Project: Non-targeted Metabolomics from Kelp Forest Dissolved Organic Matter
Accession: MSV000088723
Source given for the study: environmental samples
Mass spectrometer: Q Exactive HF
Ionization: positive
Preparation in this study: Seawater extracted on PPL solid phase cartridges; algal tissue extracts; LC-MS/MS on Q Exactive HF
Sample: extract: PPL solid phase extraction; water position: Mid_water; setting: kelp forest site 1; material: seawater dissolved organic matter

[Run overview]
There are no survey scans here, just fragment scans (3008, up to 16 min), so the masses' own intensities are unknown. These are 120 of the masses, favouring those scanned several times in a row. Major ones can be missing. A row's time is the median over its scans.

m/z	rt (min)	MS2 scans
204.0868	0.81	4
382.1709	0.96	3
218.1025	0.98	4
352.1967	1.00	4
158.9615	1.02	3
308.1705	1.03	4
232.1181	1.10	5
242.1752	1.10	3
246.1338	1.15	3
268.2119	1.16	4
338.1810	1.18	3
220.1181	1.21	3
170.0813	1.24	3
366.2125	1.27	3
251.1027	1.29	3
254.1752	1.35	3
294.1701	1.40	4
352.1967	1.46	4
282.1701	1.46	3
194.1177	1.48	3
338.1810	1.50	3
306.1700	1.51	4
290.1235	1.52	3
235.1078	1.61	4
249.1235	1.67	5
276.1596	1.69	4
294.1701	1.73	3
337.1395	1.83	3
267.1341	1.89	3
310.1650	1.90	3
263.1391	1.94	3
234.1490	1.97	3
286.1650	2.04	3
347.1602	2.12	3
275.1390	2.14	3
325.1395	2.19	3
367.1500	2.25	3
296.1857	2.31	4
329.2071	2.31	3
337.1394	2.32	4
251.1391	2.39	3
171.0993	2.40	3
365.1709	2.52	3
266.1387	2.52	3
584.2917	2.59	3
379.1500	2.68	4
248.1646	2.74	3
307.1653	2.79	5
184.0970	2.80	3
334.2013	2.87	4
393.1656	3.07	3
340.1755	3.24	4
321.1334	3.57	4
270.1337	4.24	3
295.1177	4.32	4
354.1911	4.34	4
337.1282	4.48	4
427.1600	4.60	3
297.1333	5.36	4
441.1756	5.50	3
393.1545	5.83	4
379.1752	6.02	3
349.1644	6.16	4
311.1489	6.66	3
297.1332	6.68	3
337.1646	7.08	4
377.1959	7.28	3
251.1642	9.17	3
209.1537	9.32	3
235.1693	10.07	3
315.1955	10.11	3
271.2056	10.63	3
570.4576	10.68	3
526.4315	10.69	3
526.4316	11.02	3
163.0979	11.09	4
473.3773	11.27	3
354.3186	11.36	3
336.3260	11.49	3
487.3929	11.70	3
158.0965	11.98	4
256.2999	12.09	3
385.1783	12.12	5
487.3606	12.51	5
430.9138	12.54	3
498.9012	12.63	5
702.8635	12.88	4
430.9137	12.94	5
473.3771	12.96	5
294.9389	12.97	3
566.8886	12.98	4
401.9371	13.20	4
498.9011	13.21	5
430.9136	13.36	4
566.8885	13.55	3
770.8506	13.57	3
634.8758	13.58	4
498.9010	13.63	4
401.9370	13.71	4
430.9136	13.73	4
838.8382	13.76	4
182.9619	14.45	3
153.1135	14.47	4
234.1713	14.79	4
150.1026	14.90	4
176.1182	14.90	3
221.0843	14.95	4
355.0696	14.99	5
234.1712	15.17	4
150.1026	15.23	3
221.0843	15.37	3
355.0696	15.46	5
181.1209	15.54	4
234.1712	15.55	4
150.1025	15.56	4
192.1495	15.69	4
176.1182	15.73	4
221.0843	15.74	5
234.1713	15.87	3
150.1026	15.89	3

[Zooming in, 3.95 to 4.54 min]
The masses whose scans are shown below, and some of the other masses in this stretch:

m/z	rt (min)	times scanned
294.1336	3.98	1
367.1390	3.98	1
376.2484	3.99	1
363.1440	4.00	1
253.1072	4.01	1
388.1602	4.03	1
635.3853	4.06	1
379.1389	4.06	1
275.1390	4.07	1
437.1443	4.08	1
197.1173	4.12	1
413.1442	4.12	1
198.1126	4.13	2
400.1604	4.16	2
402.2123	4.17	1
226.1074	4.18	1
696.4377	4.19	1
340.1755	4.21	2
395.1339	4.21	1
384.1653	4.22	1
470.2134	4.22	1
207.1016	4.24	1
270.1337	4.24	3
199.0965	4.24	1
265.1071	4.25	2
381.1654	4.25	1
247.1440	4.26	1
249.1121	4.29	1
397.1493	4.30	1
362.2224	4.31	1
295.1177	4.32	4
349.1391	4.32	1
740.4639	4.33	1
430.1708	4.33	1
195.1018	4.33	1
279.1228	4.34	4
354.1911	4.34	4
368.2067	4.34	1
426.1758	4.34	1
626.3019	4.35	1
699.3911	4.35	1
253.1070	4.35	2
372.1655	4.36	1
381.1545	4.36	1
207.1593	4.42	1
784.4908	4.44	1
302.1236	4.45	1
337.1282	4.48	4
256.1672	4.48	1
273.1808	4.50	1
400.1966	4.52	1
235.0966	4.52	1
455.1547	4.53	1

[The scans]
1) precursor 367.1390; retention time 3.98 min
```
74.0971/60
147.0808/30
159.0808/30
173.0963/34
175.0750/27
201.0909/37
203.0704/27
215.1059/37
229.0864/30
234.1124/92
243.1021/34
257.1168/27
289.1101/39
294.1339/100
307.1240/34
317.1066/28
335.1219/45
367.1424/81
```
No confident formula. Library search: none.

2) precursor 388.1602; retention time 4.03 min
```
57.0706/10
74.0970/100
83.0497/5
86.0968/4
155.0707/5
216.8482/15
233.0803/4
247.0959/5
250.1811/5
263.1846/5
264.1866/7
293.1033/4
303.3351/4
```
Ion formula probably C17H26NO9+. Another ion of the same compound would help confirm this.
Assigned peaks:
m/z 57.0706 C4H9+
m/z 74.0970 C4H12N+
m/z 83.0497 C5H7O+
m/z 86.0968 C5H12N+
m/z 155.0707 C8H11O3+
m/z 293.1033 C15H17O6+

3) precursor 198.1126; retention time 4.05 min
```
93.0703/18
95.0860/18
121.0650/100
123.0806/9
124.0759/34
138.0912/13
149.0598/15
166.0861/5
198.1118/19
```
Composition C10H16NO3+; not identified further.
Assigned peaks:
m/z 93.0703 C7H9+
m/z 95.0860 C7H11+
m/z 121.0650 C8H9O+ (C2H7NO2 lost)
m/z 123.0806 C8H11O+ (C2H5NO2 lost)
m/z 124.0759 C7H10NO+ (C3H6O2 lost)
m/z 138.0912 C8H12NO+ (C2H4O2 lost)
m/z 149.0598 C9H9O2+
m/z 166.0861 C9H12NO2+ (CH4O lost)
m/z 198.1118 precursor

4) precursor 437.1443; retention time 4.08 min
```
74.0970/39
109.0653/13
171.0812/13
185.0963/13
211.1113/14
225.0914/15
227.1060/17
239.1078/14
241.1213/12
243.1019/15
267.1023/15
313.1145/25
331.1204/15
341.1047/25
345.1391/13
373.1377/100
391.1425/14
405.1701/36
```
Low-mass fragments fit 109.0653 C7H9O+, 74.0970 C4H12N+. No confident formula. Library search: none.

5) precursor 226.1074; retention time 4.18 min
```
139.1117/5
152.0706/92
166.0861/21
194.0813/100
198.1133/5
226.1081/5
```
Ion C11H16NO4+, likely [M+H]+ of C11H15NO4; structure open.
Assigned peaks:
m/z 139.1117 C9H15O+ (C2HNO3 lost)
m/z 152.0706 C8H10NO2+ (C3H6O2 lost)
m/z 166.0861 C9H12NO2+ (C2H4O2 lost)
m/z 194.0813 C10H12NO3+ (CH4O lost)
m/z 198.1133 C10H16NO3+ (CO lost)
m/z 226.1081 precursor

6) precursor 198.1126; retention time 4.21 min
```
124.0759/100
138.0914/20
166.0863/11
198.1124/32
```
Ion C10H16NO3+, likely [M+H]+ of C10H15NO3; structure open.
Assigned peaks:
m/z 124.0759 C7H10NO+ (C3H6O2 lost)
m/z 138.0914 C8H12NO+ (C2H4O2 lost)
m/z 166.0863 C9H12NO2+ (CH4O lost)
m/z 198.1124 precursor

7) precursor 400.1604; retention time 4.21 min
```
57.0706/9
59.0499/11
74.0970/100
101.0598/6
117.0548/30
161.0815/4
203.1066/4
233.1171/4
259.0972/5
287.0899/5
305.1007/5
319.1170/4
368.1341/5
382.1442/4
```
Ion formula probably C18H26NO9+.
Assigned peaks:
m/z 57.0706 C4H9+
m/z 59.0499 C3H7O+
m/z 101.0598 C5H9O2+
m/z 117.0548 C5H9O3+
m/z 161.0815 C7H13O4+
m/z 203.1066 C13H15O2+
m/z 233.1171 C14H17O3+
m/z 259.0972 C15H15O4+
m/z 368.1341 C17H22NO8+ (CH4O lost)

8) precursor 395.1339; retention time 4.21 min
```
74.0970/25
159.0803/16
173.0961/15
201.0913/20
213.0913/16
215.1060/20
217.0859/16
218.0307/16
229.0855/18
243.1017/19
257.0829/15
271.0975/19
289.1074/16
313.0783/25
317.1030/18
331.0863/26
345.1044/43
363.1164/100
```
Ion formula probably C19H23O9+. Another ion of the same compound would help confirm this.
Assigned peaks:
m/z 159.0803 C11H11O+
m/z 173.0961 C12H13O+
m/z 201.0913 C13H13O2+
m/z 213.0913 C14H13O2+
m/z 217.0859 C13H13O3+
m/z 229.0855 C14H13O3+
m/z 243.1017 C15H15O3+
m/z 271.0975 C16H15O4+
m/z 289.1074 C16H17O5+
m/z 317.1030 C17H17O6+ (C2H6O3 lost)

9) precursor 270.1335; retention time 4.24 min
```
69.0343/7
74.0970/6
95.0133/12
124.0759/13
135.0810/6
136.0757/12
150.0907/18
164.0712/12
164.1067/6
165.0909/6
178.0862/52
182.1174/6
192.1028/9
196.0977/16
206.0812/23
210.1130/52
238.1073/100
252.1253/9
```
Composition C13H20NO5+; not identified further.
Assigned peaks:
m/z 69.0343 C4H5O+
m/z 74.0970 C4H12N+
m/z 95.0133 C5H3O2+
m/z 124.0759 C7H10NO+
m/z 135.0810 C9H11O+
m/z 136.0757 C8H10NO+
m/z 150.0907 C9H12NO+
m/z 164.0712 C9H10NO2+
m/z 164.1067 C10H14NO+
m/z 165.0909 C10H13O2+
m/z 178.0862 C10H12NO2+ (C3H8O3 lost)
m/z 182.1174 C10H16NO2+ (C3H4O3 lost)
m/z 192.1028 C11H14NO2+ (C2H6O3 lost)
m/z 196.0977 C10H14NO3+ (C3H6O2 lost)
m/z 206.0812 C11H12NO3+
m/z 210.1130 C11H16NO3+ (C2H4O2 lost)
m/z 238.1073 C12H16NO4+ (CH4O lost)

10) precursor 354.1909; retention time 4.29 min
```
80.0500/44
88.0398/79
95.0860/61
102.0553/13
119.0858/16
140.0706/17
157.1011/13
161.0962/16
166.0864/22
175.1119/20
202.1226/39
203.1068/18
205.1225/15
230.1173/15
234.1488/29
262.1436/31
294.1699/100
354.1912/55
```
Ion C18H28NO6+, likely [M+H]+ of C18H27NO6; structure open.
Possible structures for C18H27NO6 [M+H]+ (probability):
0.14 COC(=O)CC1C(C(C)=CC=CC(C)C(=O)OC)CNC1C(=O)OC (in silico)
0.86 other
Assigned peaks:
m/z 80.0500 C5H6N+
m/z 88.0398 C3H6NO2+
m/z 95.0860 C7H11+
m/z 102.0553 C4H8NO2+
m/z 119.0858 C9H11+
m/z 140.0706 C7H10NO2+
m/z 157.1011 C12H13+
m/z 161.0962 C11H13O+
m/z 166.0864 C9H12NO2+
m/z 175.1119 C12H15O+
m/z 202.1226 C13H16NO+
m/z 203.1068 C13H15O2+
m/z 205.1225 C13H17O2+
m/z 234.1488 C14H20NO2+
m/z 262.1436 C15H20NO3+ (C3H8O3 lost)
m/z 294.1699 C16H24NO4+ (C2H4O2 lost)
m/z 354.1912 precursor

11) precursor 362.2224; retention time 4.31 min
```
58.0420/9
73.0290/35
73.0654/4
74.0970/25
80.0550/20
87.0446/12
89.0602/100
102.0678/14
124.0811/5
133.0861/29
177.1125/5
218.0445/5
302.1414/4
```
Low-mass fragments fit 133.0861 C6H13O3+, 89.0602 C4H9O2+, 87.0446 C4H7O2+, 74.0970 C4H12N+, 73.0290 C3H5O2+. Often a marker: 133.0861 (polyethylene glycol unit), 89.0602 (polyethylene glycol unit); isomers are possible. No confident formula. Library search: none.

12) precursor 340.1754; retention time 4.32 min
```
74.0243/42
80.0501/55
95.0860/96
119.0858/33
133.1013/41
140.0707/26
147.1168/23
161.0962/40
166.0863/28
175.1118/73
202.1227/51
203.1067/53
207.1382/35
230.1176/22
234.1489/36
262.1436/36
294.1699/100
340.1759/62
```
Ion C17H26NO6+, likely [M+H]+ of C17H25NO6; structure open.
Assigned peaks:
m/z 74.0243 C2H4NO2+
m/z 80.0501 C5H6N+
m/z 95.0860 C7H11+
m/z 119.0858 C9H11+
m/z 133.1013 C10H13+
m/z 140.0707 C7H10NO2+
m/z 147.1168 C11H15+
m/z 161.0962 C11H13O+
m/z 166.0863 C9H12NO2+
m/z 175.1118 C12H15O+
m/z 202.1227 C13H16NO+
m/z 203.1067 C13H15O2+
m/z 207.1382 C13H19O2+
m/z 230.1176 C14H16NO2+
m/z 234.1489 C14H20NO2+
m/z 262.1436 C15H20NO3+ (C2H6O3 lost)
m/z 294.1699 C16H24NO4+ (CH2O2 lost)
m/z 340.1759 precursor

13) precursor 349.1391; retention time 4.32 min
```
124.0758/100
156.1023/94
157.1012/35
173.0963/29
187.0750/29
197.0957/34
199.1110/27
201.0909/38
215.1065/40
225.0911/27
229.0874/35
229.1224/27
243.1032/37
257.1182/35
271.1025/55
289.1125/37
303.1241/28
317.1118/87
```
Likely calcium adduct ion: CaC17H27NO2S+.

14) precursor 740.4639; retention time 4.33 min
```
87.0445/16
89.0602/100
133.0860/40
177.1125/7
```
[M+NH4]+ of C32H66O17, probably HO-PEG16-OH, OCCOCCOCCOCCOCCOCCOCCOCCOCCOCCOCCOCCOCCOCCOCCOCCO.
Possible structures for C32H66O17 [M+NH4]+ (probability):
0.84 HO-PEG16-OH, OCCOCCOCCOCCOCCOCCOCCOCCOCCOCCOCCOCCOCCOCCOCCOCCO
0.16 other
Assigned peaks:
m/z 87.0445 C4H7O2+
m/z 89.0602 C4H9O2+
m/z 133.0860 C6H13O3+
m/z 177.1125 C8H17O4+

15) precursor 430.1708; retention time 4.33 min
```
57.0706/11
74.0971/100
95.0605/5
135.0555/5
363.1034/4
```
Ion formula probably C19H28NO10+. Another ion of the same compound would help confirm this.
Assigned peaks:
m/z 57.0706 C4H9+

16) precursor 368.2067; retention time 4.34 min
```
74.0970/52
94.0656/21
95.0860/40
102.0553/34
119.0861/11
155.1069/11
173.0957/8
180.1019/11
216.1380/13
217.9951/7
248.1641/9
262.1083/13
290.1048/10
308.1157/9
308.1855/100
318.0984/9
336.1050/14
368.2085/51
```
Ion C19H30NO6+, likely [M+H]+ of C19H29NO6; structure open.
Assigned peaks:
m/z 74.0970 C4H12N+
m/z 94.0656 C6H8N+
m/z 95.0860 C7H11+
m/z 102.0553 C4H8NO2+
m/z 119.0861 C9H11+
m/z 155.1069 C9H15O2+
m/z 173.0957 C12H13O+
m/z 180.1019 C10H14NO2+
m/z 216.1380 C14H18NO+
m/z 248.1641 C15H22NO2+
m/z 308.1855 C17H26NO4+ (C2H4O2 lost)
m/z 368.2085 precursor

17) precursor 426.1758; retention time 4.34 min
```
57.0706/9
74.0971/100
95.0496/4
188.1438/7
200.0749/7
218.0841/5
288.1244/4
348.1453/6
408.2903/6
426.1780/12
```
Ion formula probably C20H28NO9+. Another ion of the same compound would help confirm this.
Assigned peaks:
m/z 57.0706 C4H9+
m/z 74.0971 C4H12N+
m/z 95.0496 C6H7O+
m/z 188.1438 C13H18N+
m/z 288.1244 C16H18NO4+
m/z 348.1453 C18H22NO6+ (C2H6O3 lost)
m/z 426.1780 precursor

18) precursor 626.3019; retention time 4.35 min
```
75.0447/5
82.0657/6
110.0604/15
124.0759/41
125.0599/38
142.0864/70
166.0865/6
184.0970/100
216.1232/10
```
Candidate ion formulas, none certain: C27H48NO15+ 0.86. Under C27H48NO15+: fragment formulas: 216.1232 C10H18NO4+, 184.0970 C9H14NO3+, 166.0865 C9H12NO2+, 125.0599 C7H9O2+, 75.0447 C3H7O2+. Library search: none.

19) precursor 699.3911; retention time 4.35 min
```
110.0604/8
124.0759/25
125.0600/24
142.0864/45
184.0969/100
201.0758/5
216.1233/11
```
Candidate ion formulas, none certain: C41H52FN4O5+ 0.50; C31H59N2O15+ 0.28. Top candidate: [M+H]+ of C41H51FN4O5. Under C41H52FN4O5+: fragment formulas: 216.1233 C10H18NO4+, 201.0758 C9H13O5+, 184.0969 C9H14NO3+, 142.0864 C7H12NO2+, 125.0600 C7H9O2+, 124.0759 C7H10NO+. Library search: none.

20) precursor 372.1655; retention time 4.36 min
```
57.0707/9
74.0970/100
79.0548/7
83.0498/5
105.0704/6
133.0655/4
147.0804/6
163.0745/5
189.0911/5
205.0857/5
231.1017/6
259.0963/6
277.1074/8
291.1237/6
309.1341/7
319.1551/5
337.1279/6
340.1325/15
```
Ion formula probably C17H26NO8+.
Assigned peaks:
m/z 57.0707 C4H9+
m/z 74.0970 C4H12N+
m/z 79.0548 C6H7+
m/z 83.0498 C5H7O+
m/z 105.0704 C8H9+
m/z 133.0655 C9H9O+
m/z 147.0804 C10H11O+
m/z 189.0911 C12H13O2+
m/z 205.0857 C12H13O3+
m/z 231.1017 C14H15O3+
m/z 259.0963 C15H15O4+
m/z 277.1074 C15H17O5+
m/z 291.1237 C16H19O5+
m/z 309.1341 C16H21O6+ (CH5NO2 lost)
m/z 337.1279 C17H21O7+ (H2O + NH3 lost)

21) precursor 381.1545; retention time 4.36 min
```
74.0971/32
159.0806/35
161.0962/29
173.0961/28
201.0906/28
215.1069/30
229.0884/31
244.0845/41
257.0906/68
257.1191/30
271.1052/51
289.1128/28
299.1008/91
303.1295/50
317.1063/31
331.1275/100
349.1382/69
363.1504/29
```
Losses from the precursor: C6H12O6 to 201.0906. Low-mass fragments fit 173.0961 C12H13O+. No confident formula. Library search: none.

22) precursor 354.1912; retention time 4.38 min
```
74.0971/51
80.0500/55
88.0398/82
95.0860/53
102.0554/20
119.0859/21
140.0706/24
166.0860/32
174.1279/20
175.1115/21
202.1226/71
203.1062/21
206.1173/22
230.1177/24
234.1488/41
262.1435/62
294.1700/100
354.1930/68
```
Ion C18H28NO6+, likely [M+H]+ of C18H27NO6; structure open.
Possible structures for C18H27NO6 [M+H]+ (probability):
0.14 COC(=O)CC1C(C(C)=CC=CC(C)C(=O)OC)CNC1C(=O)OC (in silico)
0.86 other
Assigned peaks:
m/z 74.0971 C4H12N+
m/z 80.0500 C5H6N+
m/z 88.0398 C3H6NO2+
m/z 95.0860 C7H11+
m/z 102.0554 C4H8NO2+
m/z 119.0859 C9H11+
m/z 140.0706 C7H10NO2+
m/z 166.0860 C9H12NO2+
m/z 174.1279 C12H16N+
m/z 175.1115 C12H15O+
m/z 202.1226 C13H16NO+
m/z 203.1062 C13H15O2+
m/z 206.1173 C12H16NO2+
m/z 234.1488 C14H20NO2+
m/z 262.1435 C15H20NO3+ (C3H8O3 lost)
m/z 294.1700 C16H24NO4+ (C2H4O2 lost)
m/z 354.1930 precursor

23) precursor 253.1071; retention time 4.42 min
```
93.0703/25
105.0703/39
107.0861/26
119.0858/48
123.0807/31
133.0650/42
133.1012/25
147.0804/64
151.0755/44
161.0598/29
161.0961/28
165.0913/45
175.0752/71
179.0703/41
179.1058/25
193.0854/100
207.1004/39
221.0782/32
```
Composition C13H17O5+; not identified further.
Assigned peaks:
m/z 93.0703 C7H9+
m/z 105.0703 C8H9+
m/z 107.0861 C8H11+
m/z 119.0858 C9H11+
m/z 123.0807 C8H11O+
m/z 133.0650 C9H9O+
m/z 133.1012 C10H13+
m/z 147.0804 C10H11O+
m/z 151.0755 C9H11O2+
m/z 161.0598 C10H9O2+ (C3H8O3 lost)
m/z 161.0961 C11H13O+ (C2H4O4 lost)
m/z 165.0913 C10H13O2+ (C3H4O3 lost)
m/z 175.0752 C11H11O2+ (C2H6O3 lost)
m/z 179.0703 C10H11O3+ (C3H6O2 lost)
m/z 193.0854 C11H13O3+ (C2H4O2 lost)

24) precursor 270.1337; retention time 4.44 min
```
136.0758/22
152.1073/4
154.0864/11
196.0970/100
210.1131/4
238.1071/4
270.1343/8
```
Composition C13H20NO5+; not identified further.
Assigned peaks:
m/z 136.0758 C8H10NO+
m/z 152.1073 C9H14NO+
m/z 154.0864 C8H12NO2+
m/z 196.0970 C10H14NO3+ (C3H6O2 lost)
m/z 210.1131 C11H16NO3+ (C2H4O2 lost)
m/z 238.1071 C12H16NO4+ (CH4O lost)
m/z 270.1343 precursor

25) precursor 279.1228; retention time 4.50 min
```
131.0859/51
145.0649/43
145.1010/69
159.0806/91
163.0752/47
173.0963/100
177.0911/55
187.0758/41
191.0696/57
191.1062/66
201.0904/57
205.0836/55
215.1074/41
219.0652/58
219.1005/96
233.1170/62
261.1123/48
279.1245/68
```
Composition C15H19O5+; not identified further.
Assigned peaks:
m/z 131.0859 C10H11+
m/z 145.0649 C10H9O+
m/z 145.1010 C11H13+
m/z 159.0806 C11H11O+
m/z 163.0752 C10H11O2+
m/z 173.0963 C12H13O+
m/z 177.0911 C11H13O2+
m/z 187.0758 C12H11O2+ (C3H8O3 lost)
m/z 191.1062 C12H15O2+ (C3H4O3 lost)
m/z 215.1074 C14H15O2+ (CH2O2 + H2O lost)
m/z 219.0652 C12H11O4+ (C3H8O lost)
m/z 233.1170 C14H17O3+ (CH2O2 lost)
m/z 261.1123 C15H17O4+ (H2O lost)
m/z 279.1245 precursor

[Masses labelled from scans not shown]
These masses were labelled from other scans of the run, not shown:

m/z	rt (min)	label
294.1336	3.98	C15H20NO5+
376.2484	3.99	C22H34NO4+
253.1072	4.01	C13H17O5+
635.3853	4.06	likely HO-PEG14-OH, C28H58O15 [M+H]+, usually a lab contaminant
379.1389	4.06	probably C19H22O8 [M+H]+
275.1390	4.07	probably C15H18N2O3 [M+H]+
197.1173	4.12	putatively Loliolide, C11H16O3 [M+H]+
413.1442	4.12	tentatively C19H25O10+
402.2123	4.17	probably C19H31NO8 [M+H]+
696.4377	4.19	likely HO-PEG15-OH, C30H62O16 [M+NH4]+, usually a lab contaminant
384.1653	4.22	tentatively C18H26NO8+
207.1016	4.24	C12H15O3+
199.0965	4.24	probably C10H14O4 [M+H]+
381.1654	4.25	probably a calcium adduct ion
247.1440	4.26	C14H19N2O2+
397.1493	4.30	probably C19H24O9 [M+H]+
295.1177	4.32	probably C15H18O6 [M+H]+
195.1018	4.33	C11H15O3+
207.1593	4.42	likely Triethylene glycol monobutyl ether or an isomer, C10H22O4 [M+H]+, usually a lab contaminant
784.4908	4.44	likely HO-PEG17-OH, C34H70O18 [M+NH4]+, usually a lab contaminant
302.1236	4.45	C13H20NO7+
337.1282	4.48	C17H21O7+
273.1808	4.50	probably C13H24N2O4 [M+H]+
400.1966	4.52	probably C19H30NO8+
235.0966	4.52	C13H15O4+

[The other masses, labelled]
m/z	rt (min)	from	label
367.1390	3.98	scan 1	no label
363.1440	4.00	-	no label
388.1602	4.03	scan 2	tentatively C17H26NO9+
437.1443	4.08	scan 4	no label
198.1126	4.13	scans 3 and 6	probably C10H15NO3 [M+H]+
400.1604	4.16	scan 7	tentatively C18H26NO9+
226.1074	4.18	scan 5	probably C11H15NO4 [M+H]+
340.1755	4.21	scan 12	probably C17H25NO6 [M+H]+
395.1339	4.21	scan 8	tentatively C19H23O9+
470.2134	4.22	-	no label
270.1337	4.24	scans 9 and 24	C13H20NO5+
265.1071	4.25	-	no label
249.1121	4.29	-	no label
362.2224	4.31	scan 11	no label
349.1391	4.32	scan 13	probably a calcium adduct ion
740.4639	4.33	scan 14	likely HO-PEG16-OH, C32H66O17 [M+NH4]+, usually a lab contaminant
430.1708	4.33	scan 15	tentatively C19H28NO10+
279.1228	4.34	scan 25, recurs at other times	C15H19O5+ (perhaps background, or a peak's tail)
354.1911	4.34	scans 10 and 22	probably C18H27NO6 [M+H]+
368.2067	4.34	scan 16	probably C19H29NO6 [M+H]+
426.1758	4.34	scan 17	tentatively C20H28NO9+
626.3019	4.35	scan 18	no label
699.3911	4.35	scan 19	no label
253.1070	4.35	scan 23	C13H17O5+
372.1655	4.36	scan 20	tentatively C17H26NO8+
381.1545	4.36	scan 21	no label
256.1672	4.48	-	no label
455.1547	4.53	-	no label